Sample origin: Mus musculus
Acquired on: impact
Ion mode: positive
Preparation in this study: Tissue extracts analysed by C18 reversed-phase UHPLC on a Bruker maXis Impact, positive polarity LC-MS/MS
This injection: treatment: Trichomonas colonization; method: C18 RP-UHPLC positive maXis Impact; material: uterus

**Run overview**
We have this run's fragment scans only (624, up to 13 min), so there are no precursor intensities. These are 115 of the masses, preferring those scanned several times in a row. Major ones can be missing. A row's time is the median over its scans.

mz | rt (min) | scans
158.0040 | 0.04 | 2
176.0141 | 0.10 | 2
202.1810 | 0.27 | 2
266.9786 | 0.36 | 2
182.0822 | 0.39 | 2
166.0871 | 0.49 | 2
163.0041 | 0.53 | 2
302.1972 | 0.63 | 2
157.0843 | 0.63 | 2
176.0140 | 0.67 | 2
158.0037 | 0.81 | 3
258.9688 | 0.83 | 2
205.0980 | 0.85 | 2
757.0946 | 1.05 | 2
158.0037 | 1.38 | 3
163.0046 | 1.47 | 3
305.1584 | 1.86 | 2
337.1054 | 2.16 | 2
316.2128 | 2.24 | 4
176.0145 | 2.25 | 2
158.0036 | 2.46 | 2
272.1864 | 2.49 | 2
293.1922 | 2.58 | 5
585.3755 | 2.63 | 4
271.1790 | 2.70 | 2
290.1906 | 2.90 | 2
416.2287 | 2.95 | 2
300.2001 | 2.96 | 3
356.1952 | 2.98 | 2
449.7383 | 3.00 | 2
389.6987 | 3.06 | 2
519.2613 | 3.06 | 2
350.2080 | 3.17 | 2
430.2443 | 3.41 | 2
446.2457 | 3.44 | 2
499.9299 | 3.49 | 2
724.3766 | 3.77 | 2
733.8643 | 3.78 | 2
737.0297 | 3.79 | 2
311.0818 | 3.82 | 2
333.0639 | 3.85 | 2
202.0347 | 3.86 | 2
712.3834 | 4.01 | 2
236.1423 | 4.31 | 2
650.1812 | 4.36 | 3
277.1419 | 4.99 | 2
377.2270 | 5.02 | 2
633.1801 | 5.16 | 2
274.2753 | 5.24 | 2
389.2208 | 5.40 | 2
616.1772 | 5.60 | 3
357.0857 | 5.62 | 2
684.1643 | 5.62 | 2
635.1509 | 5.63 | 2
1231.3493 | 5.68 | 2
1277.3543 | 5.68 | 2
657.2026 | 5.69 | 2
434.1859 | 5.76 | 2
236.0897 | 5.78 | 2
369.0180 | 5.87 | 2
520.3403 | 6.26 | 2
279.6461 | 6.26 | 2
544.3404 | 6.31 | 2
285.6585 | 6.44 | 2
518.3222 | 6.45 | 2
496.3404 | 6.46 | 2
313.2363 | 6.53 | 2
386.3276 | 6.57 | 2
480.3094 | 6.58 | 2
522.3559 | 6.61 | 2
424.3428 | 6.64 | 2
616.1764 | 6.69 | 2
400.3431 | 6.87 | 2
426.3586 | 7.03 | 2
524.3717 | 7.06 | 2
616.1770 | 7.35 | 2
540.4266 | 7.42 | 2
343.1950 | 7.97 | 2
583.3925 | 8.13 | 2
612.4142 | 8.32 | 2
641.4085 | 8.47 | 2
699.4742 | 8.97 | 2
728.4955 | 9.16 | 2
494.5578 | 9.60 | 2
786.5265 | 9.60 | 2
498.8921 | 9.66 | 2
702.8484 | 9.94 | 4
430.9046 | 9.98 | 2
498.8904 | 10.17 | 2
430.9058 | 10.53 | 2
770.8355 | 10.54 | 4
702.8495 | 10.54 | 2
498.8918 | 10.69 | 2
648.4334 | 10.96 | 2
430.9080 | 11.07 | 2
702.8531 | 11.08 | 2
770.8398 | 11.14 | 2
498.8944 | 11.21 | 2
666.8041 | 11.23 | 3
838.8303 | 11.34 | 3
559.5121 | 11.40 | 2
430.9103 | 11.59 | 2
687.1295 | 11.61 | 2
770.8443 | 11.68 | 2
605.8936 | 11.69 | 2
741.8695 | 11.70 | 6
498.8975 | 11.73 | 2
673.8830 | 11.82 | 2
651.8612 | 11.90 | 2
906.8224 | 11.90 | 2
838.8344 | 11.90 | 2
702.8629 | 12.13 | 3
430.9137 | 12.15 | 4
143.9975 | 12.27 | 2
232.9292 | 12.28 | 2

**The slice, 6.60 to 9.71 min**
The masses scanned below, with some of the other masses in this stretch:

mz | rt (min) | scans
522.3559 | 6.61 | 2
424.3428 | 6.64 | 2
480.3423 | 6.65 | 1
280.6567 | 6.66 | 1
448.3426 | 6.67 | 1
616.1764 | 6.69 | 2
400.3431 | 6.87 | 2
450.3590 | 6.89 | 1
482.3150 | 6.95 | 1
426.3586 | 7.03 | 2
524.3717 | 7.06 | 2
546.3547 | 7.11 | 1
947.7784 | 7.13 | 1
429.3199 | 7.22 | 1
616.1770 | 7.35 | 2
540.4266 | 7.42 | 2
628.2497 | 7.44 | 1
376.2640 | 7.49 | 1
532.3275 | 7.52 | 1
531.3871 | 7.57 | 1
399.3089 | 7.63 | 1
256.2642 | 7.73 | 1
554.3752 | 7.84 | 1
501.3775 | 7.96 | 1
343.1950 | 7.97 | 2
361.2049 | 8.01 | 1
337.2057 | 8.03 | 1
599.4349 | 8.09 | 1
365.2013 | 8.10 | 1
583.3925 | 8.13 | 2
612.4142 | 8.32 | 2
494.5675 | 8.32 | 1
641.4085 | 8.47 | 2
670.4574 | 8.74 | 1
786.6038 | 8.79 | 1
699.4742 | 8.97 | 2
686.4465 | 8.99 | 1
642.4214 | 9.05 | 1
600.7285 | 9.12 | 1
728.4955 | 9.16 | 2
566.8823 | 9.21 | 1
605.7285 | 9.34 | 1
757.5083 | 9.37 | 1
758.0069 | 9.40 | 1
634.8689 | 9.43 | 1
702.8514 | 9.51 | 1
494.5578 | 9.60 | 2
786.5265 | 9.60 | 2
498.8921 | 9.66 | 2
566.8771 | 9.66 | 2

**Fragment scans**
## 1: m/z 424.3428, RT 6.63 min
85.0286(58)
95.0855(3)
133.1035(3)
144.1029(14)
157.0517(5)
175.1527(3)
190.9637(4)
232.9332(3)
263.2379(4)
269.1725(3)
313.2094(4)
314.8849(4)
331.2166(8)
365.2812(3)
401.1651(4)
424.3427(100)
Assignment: Composition C25H46NO4+; not identified further. Estimated probability 0.96. Class: Fatty Acyls. This scan alone may not settle the call.
Annotated peaks: 424.3427: C25H46NO4+ (precursor); 263.2379: C18H31O+ (loss of C7H15NO3); 144.1029: C7H14NO2+; 95.0855: C7H11+; 85.0286: C4H5O2+

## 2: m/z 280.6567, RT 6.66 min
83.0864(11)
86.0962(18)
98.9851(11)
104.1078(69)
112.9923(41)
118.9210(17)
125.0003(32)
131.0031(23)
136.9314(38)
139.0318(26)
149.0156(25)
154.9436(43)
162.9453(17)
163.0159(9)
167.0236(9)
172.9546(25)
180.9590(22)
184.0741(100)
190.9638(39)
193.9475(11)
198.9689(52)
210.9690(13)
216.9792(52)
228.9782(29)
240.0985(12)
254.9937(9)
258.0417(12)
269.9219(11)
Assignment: Likely inorganic or metal-containing ion. This scan alone may not settle the call. Estimated probability 0.57.

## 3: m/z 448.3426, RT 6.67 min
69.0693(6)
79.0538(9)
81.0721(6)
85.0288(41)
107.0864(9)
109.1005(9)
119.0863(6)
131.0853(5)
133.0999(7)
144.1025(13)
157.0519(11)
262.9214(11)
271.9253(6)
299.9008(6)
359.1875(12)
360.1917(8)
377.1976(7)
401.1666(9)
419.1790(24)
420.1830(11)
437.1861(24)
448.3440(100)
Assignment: Composition C27H46NO4+; not identified further.

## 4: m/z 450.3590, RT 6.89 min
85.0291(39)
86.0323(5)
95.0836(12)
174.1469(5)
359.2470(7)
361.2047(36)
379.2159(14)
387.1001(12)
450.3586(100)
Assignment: Composition C27H48NO4+; not identified further.

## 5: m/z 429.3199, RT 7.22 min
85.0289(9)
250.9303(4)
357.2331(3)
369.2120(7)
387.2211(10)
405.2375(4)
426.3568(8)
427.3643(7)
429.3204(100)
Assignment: Tentative composition C24H45O6+. This scan alone may not settle the call.

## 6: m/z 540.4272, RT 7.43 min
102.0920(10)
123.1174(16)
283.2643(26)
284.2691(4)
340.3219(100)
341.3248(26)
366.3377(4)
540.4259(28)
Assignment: Ion C31H58NO6+, likely [M+H]+ of C31H57NO6; structure open. Estimated probability 0.81.
Annotated peaks: 540.4259: C31H58NO6+ (precursor); 366.3377: C23H44NO2+ (loss of C8H14O4); 340.3219: C21H42NO2+; 283.2643: C18H35O2+; 123.1174: C9H15+; 102.0920: C5H12NO+
Ranked candidates for C31H57NO6 [M+H]+: 0.23 CCCCCCCCCCCCCCCC(=O)OCCN1C(C)(C)CC(OC(=O)CCC(=O)O)CC1(C)C (in silico); 0.77 not listed

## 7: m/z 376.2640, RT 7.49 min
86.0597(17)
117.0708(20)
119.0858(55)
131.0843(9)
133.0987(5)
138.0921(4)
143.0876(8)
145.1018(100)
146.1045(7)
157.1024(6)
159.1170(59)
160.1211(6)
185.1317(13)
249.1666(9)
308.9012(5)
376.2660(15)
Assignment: Ion C26H34NO+, likely [M+H]+ of C26H33NO; structure open. Estimated probability 0.88.
Annotated peaks: 376.2660: C26H34NO+ (precursor); 159.1170: C12H15+; 157.1024: C12H13+; 145.1018: C11H13+; 138.0921: C8H12NO+; 119.0858: C9H11+; 117.0708: C9H9+; 86.0597: C4H8NO+

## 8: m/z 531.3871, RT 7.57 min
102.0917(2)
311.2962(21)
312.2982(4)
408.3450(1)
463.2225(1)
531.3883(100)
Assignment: Ion C27H56NaO8+, likely [M+Na]+ of C27H56O8; structure open. Estimated probability 0.71. Class: Organooxygen compounds. This ion alone may not settle the call.
Annotated peaks: 531.3883: C27H56NaO8+ (precursor); 311.2962: C20H39O2+

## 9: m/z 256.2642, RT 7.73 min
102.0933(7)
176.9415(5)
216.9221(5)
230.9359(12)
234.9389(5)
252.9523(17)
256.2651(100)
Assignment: Composition C16H34NO+; not identified further. This scan alone may not settle the call.

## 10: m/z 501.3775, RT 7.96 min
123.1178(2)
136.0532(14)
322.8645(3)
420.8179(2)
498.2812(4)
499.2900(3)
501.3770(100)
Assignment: Ion C26H54NaO7+, likely [M+Na]+ of C26H54O7; structure open. This ion alone may not settle the call. Estimated probability 0.70.
Annotated peaks: 501.3770: C26H54NaO7+ (precursor); 136.0532: C8H8O2+•; 123.1178: C9H15+

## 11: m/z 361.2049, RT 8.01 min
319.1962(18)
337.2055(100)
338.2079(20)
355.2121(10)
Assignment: Mass differences fit C2H2O to 319.1962. Ranked ion formulas (unconfirmed): C21H30ClN2O+, score 0.37.

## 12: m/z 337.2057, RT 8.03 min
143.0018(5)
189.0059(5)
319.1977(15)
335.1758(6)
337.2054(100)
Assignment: Tentative composition C19H30ClN2O+. This scan alone may not settle the call.

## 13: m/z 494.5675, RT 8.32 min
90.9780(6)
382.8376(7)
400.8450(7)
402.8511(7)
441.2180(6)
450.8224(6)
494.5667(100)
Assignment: Tentative composition C34H72N+. This scan alone may not settle the call.

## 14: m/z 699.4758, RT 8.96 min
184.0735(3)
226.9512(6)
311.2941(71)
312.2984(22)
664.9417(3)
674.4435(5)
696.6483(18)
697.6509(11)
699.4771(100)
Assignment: Tentative composition C37H68N2O8P+.
Annotated peaks: 699.4771: C37H68N2O8P+ (precursor); 311.2941: C20H39O2+; 184.0735: C5H15NO4P+

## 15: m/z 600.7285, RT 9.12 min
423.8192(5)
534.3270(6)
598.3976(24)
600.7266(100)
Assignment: Likely inorganic or metal-containing ion. This scan alone may not settle the call. Estimated probability 0.78.

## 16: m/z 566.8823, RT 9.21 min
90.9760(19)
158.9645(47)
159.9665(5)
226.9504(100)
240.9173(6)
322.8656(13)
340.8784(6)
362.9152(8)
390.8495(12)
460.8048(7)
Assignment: Likely inorganic or metal-containing ion. Estimated probability 0.80.

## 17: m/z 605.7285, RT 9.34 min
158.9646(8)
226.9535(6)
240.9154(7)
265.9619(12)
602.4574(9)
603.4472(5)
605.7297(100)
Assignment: Likely inorganic or metal-containing ion. Estimated probability 0.65.

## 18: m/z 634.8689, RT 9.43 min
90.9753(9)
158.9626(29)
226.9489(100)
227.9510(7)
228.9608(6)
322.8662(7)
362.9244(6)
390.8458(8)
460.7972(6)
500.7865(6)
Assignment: Likely inorganic or metal-containing ion. Estimated probability 0.80.

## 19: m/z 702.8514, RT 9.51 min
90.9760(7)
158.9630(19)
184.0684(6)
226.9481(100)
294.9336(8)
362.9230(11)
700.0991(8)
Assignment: Probably not a sample metabolite as such: salt cluster ion, C7H14O21P2Na9+. Estimated probability 0.82.

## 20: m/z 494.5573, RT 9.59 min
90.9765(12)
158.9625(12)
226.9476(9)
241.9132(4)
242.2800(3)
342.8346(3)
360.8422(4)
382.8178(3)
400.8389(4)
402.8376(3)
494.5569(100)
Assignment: Likely inorganic or metal-containing ion. Estimated probability 0.80.

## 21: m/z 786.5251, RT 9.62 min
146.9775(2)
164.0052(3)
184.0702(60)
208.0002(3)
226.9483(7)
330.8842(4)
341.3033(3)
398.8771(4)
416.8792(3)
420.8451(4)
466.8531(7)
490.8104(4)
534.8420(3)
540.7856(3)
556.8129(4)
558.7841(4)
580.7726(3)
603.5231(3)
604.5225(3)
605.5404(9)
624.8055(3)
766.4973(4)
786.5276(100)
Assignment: Tentative composition C42H77NO10P+. This scan alone may not settle the call.

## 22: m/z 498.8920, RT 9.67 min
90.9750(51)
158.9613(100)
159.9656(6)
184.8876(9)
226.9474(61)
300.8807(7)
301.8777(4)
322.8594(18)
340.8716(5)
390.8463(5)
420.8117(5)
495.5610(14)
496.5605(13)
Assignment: Likely inorganic or metal-containing ion. Estimated probability 0.80.

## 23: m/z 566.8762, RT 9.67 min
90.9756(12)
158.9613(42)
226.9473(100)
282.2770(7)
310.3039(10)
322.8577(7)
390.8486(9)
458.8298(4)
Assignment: Likely inorganic or metal-containing ion. Estimated probability 0.80.

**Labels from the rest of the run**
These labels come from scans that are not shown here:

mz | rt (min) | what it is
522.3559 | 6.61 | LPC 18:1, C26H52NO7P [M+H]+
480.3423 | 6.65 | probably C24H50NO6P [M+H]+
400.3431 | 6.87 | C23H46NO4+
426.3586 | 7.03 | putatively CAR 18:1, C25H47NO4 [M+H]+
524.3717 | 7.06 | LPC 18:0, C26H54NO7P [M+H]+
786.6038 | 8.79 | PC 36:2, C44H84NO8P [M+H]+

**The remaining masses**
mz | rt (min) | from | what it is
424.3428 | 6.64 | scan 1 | probably C25H46NO4+
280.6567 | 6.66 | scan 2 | probably an inorganic or metal-containing ion
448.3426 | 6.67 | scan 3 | probably C27H46NO4+
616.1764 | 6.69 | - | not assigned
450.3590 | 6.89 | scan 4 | probably C27H48NO4+
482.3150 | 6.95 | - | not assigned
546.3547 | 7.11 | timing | probably [M+Na]+ of the molecule that gives 524.3717 (LPC 18:0)
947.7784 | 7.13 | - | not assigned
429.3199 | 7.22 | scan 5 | tentatively C24H45O6+
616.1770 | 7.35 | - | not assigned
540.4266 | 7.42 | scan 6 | probably C31H57NO6 [M+H]+
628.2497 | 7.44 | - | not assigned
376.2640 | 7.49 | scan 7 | probably C26H33NO [M+H]+
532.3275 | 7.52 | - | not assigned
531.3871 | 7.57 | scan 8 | probably C27H56O8 [M+Na]+
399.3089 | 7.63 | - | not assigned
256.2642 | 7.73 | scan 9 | probably C16H34NO+
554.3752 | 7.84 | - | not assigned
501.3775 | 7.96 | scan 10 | probably C26H54O7 [M+Na]+
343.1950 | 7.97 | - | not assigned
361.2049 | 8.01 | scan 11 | not assigned
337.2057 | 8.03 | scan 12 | tentatively C19H30ClN2O+
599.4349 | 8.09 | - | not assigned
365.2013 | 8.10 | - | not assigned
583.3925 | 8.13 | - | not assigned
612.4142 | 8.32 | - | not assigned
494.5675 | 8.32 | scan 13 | tentatively C34H72N+
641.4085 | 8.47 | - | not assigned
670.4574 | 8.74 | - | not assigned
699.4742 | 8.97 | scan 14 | tentatively C37H68N2O8P+
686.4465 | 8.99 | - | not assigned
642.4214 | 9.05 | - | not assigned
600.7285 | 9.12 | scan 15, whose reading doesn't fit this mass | not assigned
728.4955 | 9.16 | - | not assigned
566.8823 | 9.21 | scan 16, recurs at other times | probably an inorganic or metal-containing ion (perhaps background, or a peak's tail)
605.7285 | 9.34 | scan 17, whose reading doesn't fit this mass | not assigned
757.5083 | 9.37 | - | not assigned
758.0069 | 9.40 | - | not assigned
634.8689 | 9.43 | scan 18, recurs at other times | probably an inorganic or metal-containing ion (perhaps background, or a peak's tail)
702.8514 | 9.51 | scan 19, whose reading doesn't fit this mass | not assigned
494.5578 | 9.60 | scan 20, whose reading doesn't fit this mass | not assigned
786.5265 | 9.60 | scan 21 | tentatively C42H77NO10P+
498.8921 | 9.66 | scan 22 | probably an inorganic or metal-containing ion
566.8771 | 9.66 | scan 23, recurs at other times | probably an inorganic or metal-containing ion (perhaps background, or a peak's tail)

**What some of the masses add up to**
- At 7.06 min, 2 masses probably come from one molecule, LPC 18:0 (C26H54NO7P): 524.3717 [M+H]+ and 546.3547 [M+Na]+.